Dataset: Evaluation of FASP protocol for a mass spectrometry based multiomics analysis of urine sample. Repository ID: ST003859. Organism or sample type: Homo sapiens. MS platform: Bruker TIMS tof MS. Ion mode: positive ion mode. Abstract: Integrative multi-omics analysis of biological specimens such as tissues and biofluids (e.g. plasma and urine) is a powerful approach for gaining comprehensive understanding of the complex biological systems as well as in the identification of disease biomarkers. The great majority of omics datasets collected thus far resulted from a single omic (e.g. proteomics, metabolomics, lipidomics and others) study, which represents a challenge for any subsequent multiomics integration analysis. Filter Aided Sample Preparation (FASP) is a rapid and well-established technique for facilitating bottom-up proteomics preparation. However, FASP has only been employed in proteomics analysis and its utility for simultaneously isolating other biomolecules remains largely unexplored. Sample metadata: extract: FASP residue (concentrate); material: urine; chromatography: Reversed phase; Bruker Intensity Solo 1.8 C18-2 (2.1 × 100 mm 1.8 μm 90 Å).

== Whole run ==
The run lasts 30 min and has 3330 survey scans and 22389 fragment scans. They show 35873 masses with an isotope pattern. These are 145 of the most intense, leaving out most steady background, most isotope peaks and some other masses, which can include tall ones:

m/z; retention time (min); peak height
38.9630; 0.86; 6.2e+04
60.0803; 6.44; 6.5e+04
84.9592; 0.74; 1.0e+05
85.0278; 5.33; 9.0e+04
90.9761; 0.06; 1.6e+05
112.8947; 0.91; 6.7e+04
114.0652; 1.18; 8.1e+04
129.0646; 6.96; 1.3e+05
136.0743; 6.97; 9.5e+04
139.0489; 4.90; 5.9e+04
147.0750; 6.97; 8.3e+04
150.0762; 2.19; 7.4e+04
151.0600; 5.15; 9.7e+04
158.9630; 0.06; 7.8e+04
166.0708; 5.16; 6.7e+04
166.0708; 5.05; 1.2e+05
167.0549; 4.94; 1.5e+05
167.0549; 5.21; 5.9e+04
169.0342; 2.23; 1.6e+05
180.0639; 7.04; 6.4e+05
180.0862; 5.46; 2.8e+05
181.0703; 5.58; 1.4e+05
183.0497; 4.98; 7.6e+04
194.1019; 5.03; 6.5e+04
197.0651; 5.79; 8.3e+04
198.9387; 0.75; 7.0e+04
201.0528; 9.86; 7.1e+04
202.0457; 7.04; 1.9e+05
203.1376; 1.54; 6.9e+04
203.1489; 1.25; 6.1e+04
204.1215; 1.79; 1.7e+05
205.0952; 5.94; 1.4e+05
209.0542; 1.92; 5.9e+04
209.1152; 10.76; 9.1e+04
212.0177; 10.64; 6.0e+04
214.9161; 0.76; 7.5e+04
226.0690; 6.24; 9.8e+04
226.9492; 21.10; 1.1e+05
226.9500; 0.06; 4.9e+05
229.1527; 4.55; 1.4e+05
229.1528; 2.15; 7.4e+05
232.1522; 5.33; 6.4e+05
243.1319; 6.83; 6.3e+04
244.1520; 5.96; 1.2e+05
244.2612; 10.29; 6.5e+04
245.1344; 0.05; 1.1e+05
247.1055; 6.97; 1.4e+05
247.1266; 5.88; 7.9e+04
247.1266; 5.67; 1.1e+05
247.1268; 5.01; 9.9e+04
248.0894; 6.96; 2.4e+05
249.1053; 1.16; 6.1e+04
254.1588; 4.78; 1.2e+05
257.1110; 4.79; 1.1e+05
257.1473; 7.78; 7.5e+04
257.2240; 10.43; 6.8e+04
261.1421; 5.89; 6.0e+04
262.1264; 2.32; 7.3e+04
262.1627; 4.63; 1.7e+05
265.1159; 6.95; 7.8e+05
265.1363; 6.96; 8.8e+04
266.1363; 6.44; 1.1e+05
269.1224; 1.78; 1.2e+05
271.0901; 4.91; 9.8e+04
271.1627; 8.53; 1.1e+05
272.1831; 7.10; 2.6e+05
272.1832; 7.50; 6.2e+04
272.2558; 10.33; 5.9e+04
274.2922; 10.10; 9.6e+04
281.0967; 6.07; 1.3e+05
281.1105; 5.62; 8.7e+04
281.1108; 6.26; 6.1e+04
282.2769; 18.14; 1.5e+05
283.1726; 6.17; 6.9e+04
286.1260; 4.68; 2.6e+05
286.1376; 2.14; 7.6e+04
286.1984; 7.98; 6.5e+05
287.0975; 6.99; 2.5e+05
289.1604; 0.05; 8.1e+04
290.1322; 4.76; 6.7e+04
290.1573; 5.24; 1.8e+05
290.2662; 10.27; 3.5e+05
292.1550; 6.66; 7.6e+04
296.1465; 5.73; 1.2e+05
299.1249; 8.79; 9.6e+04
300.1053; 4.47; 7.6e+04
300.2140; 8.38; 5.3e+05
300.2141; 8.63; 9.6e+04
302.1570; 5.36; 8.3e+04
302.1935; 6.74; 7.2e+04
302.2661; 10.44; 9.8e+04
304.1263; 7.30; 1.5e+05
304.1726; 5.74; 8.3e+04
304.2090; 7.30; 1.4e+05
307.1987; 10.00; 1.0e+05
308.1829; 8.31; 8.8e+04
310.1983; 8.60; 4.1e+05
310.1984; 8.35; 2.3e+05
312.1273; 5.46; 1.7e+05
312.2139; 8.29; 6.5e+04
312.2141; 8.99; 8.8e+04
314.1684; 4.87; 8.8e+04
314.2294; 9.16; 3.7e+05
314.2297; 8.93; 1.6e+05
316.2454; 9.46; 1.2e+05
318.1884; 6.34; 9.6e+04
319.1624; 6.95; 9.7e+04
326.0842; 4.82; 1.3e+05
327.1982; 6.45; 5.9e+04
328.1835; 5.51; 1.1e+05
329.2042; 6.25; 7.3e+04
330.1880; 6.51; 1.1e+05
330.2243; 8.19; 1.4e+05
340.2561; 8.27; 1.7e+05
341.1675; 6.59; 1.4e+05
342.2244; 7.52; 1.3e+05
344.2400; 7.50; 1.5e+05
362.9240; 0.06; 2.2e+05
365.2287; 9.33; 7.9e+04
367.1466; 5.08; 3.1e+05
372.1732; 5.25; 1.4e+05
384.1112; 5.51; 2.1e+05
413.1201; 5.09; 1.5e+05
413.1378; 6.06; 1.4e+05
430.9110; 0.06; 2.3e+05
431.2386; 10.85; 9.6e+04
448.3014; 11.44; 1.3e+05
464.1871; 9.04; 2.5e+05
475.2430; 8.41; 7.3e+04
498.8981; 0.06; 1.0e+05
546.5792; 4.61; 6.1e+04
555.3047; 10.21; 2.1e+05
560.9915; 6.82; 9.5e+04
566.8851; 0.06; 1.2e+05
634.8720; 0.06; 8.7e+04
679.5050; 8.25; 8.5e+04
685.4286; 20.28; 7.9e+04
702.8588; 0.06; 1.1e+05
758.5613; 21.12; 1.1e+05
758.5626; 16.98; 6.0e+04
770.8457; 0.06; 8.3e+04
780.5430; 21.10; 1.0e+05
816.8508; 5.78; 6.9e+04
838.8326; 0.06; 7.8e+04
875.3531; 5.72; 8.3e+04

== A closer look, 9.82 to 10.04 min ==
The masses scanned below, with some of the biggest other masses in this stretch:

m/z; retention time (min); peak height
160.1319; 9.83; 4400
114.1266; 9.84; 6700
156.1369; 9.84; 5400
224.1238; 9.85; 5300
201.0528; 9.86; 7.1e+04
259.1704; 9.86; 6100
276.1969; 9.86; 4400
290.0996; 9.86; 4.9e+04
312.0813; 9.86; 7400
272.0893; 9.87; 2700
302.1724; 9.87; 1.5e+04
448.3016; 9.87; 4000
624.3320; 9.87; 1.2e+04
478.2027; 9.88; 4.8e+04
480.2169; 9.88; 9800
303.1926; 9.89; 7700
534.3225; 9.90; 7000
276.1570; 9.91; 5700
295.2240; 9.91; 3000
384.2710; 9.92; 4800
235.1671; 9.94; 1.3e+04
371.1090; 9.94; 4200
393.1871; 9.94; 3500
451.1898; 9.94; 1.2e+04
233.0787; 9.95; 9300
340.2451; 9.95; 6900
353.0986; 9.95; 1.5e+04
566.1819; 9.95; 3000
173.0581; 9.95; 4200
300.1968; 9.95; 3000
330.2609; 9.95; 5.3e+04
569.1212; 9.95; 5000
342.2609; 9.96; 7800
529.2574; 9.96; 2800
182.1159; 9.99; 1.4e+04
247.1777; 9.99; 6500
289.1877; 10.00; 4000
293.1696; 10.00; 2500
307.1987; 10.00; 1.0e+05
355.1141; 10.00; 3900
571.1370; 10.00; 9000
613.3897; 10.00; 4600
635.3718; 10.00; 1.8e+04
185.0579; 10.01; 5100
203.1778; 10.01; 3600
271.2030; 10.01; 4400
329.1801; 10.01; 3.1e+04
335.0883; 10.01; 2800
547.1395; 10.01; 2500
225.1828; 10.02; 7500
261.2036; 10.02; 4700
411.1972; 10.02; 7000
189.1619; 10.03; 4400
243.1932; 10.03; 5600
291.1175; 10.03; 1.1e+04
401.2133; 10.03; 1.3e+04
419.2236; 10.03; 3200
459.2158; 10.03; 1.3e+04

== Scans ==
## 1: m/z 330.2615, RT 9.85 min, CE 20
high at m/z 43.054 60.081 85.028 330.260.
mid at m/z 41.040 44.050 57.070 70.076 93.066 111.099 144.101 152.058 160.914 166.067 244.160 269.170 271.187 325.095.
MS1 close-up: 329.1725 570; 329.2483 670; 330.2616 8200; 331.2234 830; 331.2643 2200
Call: CAR 11:0, C18H35NO4, [M+H]+; acylcarnitine by its class-specific fragments.
Peaks:
330.260 C18H36NO4+ precursor
144.101 C7H14NO2+ loss of C11H22O2
85.028 C4H5O2+
60.081 C3H10N+
57.070 C4H9+
44.050 C2H6N+
43.054 C3H7+

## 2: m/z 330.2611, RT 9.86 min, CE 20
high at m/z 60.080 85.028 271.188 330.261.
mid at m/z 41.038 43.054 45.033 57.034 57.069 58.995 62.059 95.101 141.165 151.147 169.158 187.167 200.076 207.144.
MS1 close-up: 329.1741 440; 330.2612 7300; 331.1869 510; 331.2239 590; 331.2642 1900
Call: CAR 11:0, C18H35NO4, [M+H]+; acylcarnitine by its class-specific fragments. Branching and the place of the chain on the backbone are not determined.
Peaks:
330.261 C18H36NO4+ precursor
271.188 C15H27O4+ loss of C3H9N
187.167 C11H23O2+ loss of C7H13NO2
169.158 C11H21O+ loss of C7H15NO3
151.147 C11H19+ loss of C7H17NO4
85.028 C4H5O2+
62.059 C2H8NO+
60.080 C3H10N+
57.069 C4H9+
57.034 C3H5O+
45.033 C2H5O+
43.054 C3H7+
41.038 C3H5+

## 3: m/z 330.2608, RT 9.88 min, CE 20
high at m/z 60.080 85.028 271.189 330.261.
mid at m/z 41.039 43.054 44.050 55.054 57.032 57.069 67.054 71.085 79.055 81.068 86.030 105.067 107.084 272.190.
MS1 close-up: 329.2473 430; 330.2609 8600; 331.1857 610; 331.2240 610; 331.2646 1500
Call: [M+H]+ of CAR 11:0, C18H35NO4 (rule-based lipid annotation).
Peaks:
330.261 C18H36NO4+ precursor
271.189 C15H27O4+ loss of C3H9N
107.084 C8H11+
85.028 C4H5O2+
81.068 C6H9+
71.085 C5H11+
67.054 C5H7+
60.080 C3H10N+
57.069 C4H9+
55.054 C4H7+
44.050 C2H6N+
43.054 C3H7+
41.039 C3H5+

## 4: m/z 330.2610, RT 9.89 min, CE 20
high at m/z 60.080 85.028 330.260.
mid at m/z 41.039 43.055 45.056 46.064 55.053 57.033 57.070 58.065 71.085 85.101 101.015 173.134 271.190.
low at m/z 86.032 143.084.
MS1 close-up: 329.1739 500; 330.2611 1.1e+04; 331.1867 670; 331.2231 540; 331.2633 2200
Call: Lipid: CAR 11:0 (C18H35NO4, [M+H]+).
Peaks:
330.260 C18H36NO4+ precursor
143.084 C11H11+
85.101 C6H13+
85.028 C4H5O2+
71.085 C5H11+
60.080 C3H10N+
58.065 C3H8N+
57.070 C4H9+
57.033 C3H5O+
55.053 C4H7+
46.064 C2H8N+
41.039 C3H5+

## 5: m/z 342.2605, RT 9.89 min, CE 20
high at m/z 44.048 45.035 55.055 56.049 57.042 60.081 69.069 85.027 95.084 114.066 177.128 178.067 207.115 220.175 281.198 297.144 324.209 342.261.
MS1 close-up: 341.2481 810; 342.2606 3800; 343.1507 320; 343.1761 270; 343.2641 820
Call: Ion formula probably C19H36NO4+.

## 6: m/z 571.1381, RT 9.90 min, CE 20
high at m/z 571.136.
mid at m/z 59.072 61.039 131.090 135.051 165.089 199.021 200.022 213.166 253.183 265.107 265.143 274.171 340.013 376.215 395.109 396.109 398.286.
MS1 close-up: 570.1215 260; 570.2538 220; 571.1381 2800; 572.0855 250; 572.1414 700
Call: Ion formula probably C26H28NaO13+. This scan alone may not settle the call.

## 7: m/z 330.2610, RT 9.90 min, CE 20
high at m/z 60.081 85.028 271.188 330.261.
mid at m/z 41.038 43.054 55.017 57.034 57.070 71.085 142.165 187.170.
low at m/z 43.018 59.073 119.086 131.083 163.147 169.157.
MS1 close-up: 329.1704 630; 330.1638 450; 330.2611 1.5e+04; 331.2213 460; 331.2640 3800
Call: acylcarnitine; CAR 11:0; C18H35NO4; [M+H]+.
Peaks:
330.261 C18H36NO4+ precursor
271.188 C15H27O4+ loss of C3H9N
163.147 C12H19+
85.028 C4H5O2+
71.085 C5H11+
60.081 C3H10N+
57.070 C4H9+
57.034 C3H5O+
55.017 C3H3O+
43.054 C3H7+
41.038 C3H5+

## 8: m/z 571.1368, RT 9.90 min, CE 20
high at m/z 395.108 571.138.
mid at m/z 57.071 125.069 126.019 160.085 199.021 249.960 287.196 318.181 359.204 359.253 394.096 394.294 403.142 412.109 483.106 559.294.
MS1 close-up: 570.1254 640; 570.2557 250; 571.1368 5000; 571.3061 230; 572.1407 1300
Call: Ion formula probably C26H28NaO13+.

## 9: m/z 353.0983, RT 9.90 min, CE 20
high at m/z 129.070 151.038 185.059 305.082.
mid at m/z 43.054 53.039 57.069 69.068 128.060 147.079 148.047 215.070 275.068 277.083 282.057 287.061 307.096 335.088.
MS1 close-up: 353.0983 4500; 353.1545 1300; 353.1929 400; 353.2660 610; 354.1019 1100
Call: Ion formula probably C20H17O6+.

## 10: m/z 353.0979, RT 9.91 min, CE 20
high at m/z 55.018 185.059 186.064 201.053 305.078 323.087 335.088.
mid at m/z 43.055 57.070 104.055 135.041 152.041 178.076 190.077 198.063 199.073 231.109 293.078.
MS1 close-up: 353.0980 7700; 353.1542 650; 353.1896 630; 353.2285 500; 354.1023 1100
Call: Ion formula probably C20H17O6+. This scan alone may not settle the call.

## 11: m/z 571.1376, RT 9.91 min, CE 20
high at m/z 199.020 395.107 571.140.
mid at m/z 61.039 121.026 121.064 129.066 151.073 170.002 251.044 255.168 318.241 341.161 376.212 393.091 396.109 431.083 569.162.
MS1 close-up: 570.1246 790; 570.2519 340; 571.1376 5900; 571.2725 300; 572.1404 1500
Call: Ion formula probably C26H28NaO13+. This scan alone may not settle the call.

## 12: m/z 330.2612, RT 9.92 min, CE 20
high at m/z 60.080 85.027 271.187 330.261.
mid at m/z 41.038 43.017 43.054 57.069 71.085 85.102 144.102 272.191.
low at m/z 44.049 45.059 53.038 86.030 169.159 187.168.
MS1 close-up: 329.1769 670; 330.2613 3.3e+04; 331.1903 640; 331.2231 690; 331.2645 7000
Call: CAR 11:0, C18H35NO4, [M+H]+; acylcarnitine by its class-specific fragments. Branching and the place of the chain on the backbone are not determined.
Peaks:
330.261 C18H36NO4+ precursor
187.168 C11H23O2+ loss of C7H13NO2
144.102 C7H14NO2+ loss of C11H22O2
85.027 C4H5O2+
71.085 C5H11+
60.080 C3H10N+
57.069 C4H9+
53.038 C4H5+
44.049 C2H6N+
43.054 C3H7+
43.017 C2H3O+
41.038 C3H5+

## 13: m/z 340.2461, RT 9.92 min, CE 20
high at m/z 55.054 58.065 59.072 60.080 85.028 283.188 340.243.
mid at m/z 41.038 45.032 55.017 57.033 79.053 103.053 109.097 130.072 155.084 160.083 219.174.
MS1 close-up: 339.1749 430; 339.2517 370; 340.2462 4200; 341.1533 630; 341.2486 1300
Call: Ion formula probably C19H34NO4+. This scan alone may not settle the call. (p = 0.75).
Peaks:
340.243 C19H34NO4+ precursor
283.188 C16H27O4+ loss of C3H7N
155.084 C12H11+
103.053 C8H7+
85.028 C4H5O2+
79.053 C6H7+
60.080 C3H10N+
58.065 C3H8N+
57.033 C3H5O+
55.054 C4H7+
55.017 C3H3O+
45.032 C2H5O+
41.038 C3H5+

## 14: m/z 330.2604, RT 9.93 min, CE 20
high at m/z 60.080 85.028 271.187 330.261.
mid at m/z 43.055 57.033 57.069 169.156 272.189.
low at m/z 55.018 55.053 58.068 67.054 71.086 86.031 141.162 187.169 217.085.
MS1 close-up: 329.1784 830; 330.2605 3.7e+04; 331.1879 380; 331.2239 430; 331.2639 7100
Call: CAR 11:0, C18H35NO4, [M+H]+; acylcarnitine by its class-specific fragments. Branching and the place of the chain on the backbone are not determined.
Peaks:
330.261 C18H36NO4+ precursor
85.028 C4H5O2+
71.086 C5H11+
67.054 C5H7+
60.080 C3H10N+
57.069 C4H9+
57.033 C3H5O+

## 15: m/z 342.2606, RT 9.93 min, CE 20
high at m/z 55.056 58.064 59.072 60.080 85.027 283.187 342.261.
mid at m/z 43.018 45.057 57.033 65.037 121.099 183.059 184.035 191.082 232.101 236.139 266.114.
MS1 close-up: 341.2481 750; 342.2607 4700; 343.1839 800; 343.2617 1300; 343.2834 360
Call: Fragments are those of a acylcarnitine. Mass fits CAR 12:1, C19H35NO4, as [M+H]+.
Peaks:
342.261 C19H36NO4+ precursor
85.027 C4H5O2+
65.037 C5H5+
60.080 C3H10N+
58.064 C3H8N+
57.033 C3H5O+
43.018 C2H3O+

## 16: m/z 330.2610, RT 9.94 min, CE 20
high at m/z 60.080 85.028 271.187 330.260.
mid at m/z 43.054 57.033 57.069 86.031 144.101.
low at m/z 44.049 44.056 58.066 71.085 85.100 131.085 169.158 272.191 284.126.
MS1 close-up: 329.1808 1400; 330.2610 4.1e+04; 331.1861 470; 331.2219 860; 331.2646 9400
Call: Fragments are those of a acylcarnitine. Mass fits CAR 11:0, C18H35NO4, as [M+H]+.
Peaks:
330.260 C18H36NO4+ precursor
169.158 C11H21O+ loss of C7H15NO3
144.101 C7H14NO2+ loss of C11H22O2
131.085 C10H11+
85.028 C4H5O2+
71.085 C5H11+
60.080 C3H10N+
57.069 C4H9+
57.033 C3H5O+
44.049 C2H6N+
43.054 C3H7+

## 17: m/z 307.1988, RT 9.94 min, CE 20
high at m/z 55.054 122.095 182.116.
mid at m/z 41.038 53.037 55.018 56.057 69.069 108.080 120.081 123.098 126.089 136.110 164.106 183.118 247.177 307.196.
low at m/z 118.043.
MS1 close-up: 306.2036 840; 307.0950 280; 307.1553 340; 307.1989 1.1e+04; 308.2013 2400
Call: By mass alone: 164.106 C10H14NO+, 108.080 C7H10N+, 69.069 C5H9+, 55.054 C4H7+, 41.038 C3H5+.

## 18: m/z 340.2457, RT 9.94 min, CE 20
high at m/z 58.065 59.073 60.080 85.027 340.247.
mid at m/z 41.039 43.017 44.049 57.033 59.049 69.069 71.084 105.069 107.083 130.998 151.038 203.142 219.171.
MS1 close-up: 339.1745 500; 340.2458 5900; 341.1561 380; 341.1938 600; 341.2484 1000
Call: Lipid: CAR 12:2 (C19H33NO4, [M+H]+).
Peaks:
340.247 C19H34NO4+ precursor
151.038 C8H7O3+
105.069 C8H9+
85.027 C4H5O2+
69.069 C5H9+
60.080 C3H10N+
59.049 C3H7O+
58.065 C3H8N+
57.033 C3H5O+
44.049 C2H6N+
43.017 C2H3O+
41.039 C3H5+

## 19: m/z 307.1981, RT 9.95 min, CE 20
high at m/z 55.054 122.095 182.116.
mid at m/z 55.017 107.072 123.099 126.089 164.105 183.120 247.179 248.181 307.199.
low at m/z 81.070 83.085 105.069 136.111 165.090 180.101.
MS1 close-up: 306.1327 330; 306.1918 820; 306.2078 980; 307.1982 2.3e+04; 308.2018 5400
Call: Ion formula probably C17H27N2O3+. (p = 0.51).
Peaks:
307.199 C17H27N2O3+ precursor
247.179 C15H23N2O+ loss of C2H4O2
182.116 C10H16NO2+ loss of C7H11NO
180.101 C10H14NO2+ loss of C7H13NO
164.105 C10H14NO+ loss of C7H13NO2
136.111 C9H14N+ loss of C8H13NO3
122.095 C8H12N+ loss of C9H15NO3
55.054 C4H7+
55.017 C3H3O+

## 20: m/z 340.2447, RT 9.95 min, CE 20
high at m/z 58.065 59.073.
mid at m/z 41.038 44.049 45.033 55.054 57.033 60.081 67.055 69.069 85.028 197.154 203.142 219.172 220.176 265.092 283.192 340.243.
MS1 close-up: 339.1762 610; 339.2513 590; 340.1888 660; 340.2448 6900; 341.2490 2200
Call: Ion formula probably C19H34NO4+. (p = 0.77).
Peaks:
340.243 C19H34NO4+ precursor
219.172 C15H23O+ loss of C4H11NO3
85.028 C4H5O2+
69.069 C5H9+
60.081 C3H10N+
58.065 C3H8N+
57.033 C3H5O+
55.054 C4H7+
45.033 C2H5O+
44.049 C2H6N+
41.038 C3H5+

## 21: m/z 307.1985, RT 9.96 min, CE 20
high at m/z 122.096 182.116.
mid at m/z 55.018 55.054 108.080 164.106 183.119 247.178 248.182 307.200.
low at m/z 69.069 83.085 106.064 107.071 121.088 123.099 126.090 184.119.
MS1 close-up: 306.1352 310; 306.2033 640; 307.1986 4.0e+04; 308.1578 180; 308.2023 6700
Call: Ion formula probably C17H27N2O3+. (p = 0.51).
Peaks:
307.200 C17H27N2O3+ precursor
247.178 C15H23N2O+ loss of C2H4O2
182.116 C10H16NO2+ loss of C7H11NO
164.106 C10H14NO+ loss of C7H13NO2
122.096 C8H12N+ loss of C9H15NO3
108.080 C7H10N+ loss of C10H17NO3
106.064 C7H8N+
83.085 C6H11+
55.054 C4H7+
55.018 C3H3O+

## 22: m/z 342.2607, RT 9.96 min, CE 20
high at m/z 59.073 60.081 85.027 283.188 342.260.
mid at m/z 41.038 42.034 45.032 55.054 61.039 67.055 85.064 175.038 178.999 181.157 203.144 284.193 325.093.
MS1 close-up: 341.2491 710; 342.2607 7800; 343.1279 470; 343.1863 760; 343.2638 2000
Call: [M+H]+ of CAR 12:1, C19H35NO4 (rule-based lipid annotation). The chain is known only by its carbons and double bonds.
Peaks:
342.260 C19H36NO4+ precursor
283.188 C16H27O4+ loss of C3H9N
181.157 C12H21O+ loss of C7H15NO3
85.064 C5H9O+
85.027 C4H5O2+
67.055 C5H7+
60.081 C3H10N+
55.054 C4H7+
45.032 C2H5O+
42.034 C2H4N+
41.038 C3H5+

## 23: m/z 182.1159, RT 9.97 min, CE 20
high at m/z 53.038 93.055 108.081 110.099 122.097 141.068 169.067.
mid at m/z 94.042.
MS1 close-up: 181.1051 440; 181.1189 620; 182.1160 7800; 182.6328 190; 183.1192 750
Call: Appears at about the same time as scan 19, which has this ion among its fragments, so it may be a piece broken off in the ion source. Without that clue: Ion formula probably C10H16NO2+. Some main peaks are unassigned, so the spectrum may be mixed.

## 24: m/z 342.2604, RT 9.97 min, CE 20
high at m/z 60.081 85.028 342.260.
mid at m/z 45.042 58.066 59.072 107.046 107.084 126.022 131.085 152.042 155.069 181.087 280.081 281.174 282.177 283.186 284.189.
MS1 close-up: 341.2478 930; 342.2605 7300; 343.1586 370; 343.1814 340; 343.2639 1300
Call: Ion formula probably C19H36NO4+. (p = 0.76). Class: Fatty Acyls.
Peaks:
342.260 C19H36NO4+ precursor
155.069 C8H11O3+ loss of C11H25NO
131.085 C10H11+
85.028 C4H5O2+
60.081 C3H10N+

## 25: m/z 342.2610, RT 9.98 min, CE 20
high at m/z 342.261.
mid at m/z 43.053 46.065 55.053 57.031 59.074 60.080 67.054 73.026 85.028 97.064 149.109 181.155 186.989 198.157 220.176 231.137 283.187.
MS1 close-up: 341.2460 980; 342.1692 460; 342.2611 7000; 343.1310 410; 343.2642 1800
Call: Lipid: CAR 12:1 (C19H35NO4, [M+H]+).
Peaks:
342.261 C19H36NO4+ precursor
283.187 C16H27O4+ loss of C3H9N
97.064 C6H9O+
85.028 C4H5O2+
67.054 C5H7+
60.080 C3H10N+
46.065 C2H8N+

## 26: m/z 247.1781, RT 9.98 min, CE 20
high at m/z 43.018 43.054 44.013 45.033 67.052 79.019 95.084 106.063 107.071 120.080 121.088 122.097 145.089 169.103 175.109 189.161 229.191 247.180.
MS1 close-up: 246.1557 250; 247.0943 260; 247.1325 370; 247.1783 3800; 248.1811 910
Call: Appears at about the same time as scan 21, whose fragments include this mass, so it may be a piece broken off in the ion source. From this scan alone: Ion formula probably C15H23N2O+.

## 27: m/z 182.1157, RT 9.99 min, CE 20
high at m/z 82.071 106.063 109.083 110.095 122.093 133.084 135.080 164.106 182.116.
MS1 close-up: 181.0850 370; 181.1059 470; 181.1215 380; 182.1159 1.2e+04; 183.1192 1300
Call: Appears at about the same time as scan 19, which has this ion among its fragments, so it may be a piece broken off in the ion source. Without that clue: The ion is C10H16NO2+. Some main peaks are unassigned, so the spectrum may be mixed.

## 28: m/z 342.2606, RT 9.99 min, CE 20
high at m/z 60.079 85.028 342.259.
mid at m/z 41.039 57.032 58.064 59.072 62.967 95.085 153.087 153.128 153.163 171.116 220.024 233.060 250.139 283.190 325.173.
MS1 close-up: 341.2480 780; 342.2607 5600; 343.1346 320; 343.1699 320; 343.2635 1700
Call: acylcarnitine; CAR 12:1; C19H35NO4; [M+H]+. Double-bond position and branching are not determined.
Peaks:
342.259 C19H36NO4+ precursor
171.116 C13H15+
153.163 C11H21+ loss of C8H15NO4
95.085 C7H11+
85.028 C4H5O2+
41.039 C3H5+

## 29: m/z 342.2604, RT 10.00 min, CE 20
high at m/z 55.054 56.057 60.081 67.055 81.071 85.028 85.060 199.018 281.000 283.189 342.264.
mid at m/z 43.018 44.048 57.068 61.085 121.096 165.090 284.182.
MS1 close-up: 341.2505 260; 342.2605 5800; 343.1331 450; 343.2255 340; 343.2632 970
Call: Fragments are those of a acylcarnitine. Mass fits CAR 12:1, C19H35NO4, as [M+H]+. Double-bond position and branching are not determined.
Peaks:
342.264 C19H36NO4+ precursor
283.189 C16H27O4+ loss of C3H9N
165.090 C10H13O2+
85.028 C4H5O2+
60.081 C3H10N+
55.054 C4H7+
44.048 C2H6N+
43.018 C2H3O+

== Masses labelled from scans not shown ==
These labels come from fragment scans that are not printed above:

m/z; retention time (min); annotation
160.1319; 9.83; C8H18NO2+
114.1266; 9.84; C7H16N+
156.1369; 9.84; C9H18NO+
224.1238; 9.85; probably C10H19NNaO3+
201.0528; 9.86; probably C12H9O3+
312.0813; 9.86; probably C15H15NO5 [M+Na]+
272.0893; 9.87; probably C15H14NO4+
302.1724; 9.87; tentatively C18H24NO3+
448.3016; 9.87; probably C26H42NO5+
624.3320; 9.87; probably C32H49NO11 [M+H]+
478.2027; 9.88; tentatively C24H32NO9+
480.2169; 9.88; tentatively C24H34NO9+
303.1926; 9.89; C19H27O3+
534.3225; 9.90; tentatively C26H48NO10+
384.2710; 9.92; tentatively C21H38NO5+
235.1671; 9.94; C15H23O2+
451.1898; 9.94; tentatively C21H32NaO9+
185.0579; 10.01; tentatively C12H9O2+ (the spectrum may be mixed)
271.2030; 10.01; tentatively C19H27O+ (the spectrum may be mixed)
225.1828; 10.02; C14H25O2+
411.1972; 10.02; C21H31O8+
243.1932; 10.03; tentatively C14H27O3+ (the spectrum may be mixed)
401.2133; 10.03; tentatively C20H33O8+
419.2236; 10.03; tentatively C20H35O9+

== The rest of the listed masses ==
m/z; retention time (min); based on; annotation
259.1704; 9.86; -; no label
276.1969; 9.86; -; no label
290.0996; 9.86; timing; probably [M+H]+ of the molecule that gives 312.0813 (C15H15NO5)
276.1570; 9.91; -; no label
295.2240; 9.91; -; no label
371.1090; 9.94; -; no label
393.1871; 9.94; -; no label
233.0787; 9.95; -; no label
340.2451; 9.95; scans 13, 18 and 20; CAR 12:2, C19H33NO4 [M+H]+
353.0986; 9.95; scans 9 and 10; tentatively C20H17O6+
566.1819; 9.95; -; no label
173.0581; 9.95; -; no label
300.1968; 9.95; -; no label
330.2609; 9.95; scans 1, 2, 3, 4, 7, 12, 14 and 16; CAR 11:0, C18H35NO4 [M+H]+
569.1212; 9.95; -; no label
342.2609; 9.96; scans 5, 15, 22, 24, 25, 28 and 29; CAR 12:1, C19H35NO4 [M+H]+
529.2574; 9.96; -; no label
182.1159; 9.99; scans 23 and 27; tentatively C10H16NO2+ (the spectrum may be mixed)
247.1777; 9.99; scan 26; tentatively C15H23N2O+
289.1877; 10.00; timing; probably [M+H-H2O]+ of the molecule that gives 307.1987 (tentatively C17H26N2O3)
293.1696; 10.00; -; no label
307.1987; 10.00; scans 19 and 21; tentatively C17H27N2O3+, which with 329.1801, 289.1877, 613.3897 and 635.3718 fits [M+H]+ of C17H26N2O3
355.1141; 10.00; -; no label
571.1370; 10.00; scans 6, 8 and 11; tentatively C26H28NaO13+
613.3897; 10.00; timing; probably [2M+H]+ of the molecule that gives 307.1987 (tentatively C17H26N2O3)
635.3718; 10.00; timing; probably [2M+Na]+ of the molecule that gives 307.1987 (tentatively C17H26N2O3)
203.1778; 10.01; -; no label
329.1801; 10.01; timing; probably [M+Na]+ of the molecule that gives 307.1987 (tentatively C17H26N2O3)
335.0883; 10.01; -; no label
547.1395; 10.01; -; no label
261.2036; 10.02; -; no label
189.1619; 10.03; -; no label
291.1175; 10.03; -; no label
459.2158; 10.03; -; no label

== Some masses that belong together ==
- At 9.86 min, 2 masses probably come from one molecule, C15H15NO5: 312.0813 [M+Na]+ and 290.0996 [M+H]+.
- At 10.00 min, 5 masses probably come from one molecule, C17H26N2O3: 307.1987 [M+H]+, 329.1801 [M+Na]+, 289.1877 [M+H-H2O]+, 613.3897 [2M+H]+ and 635.3718 [2M+Na]+.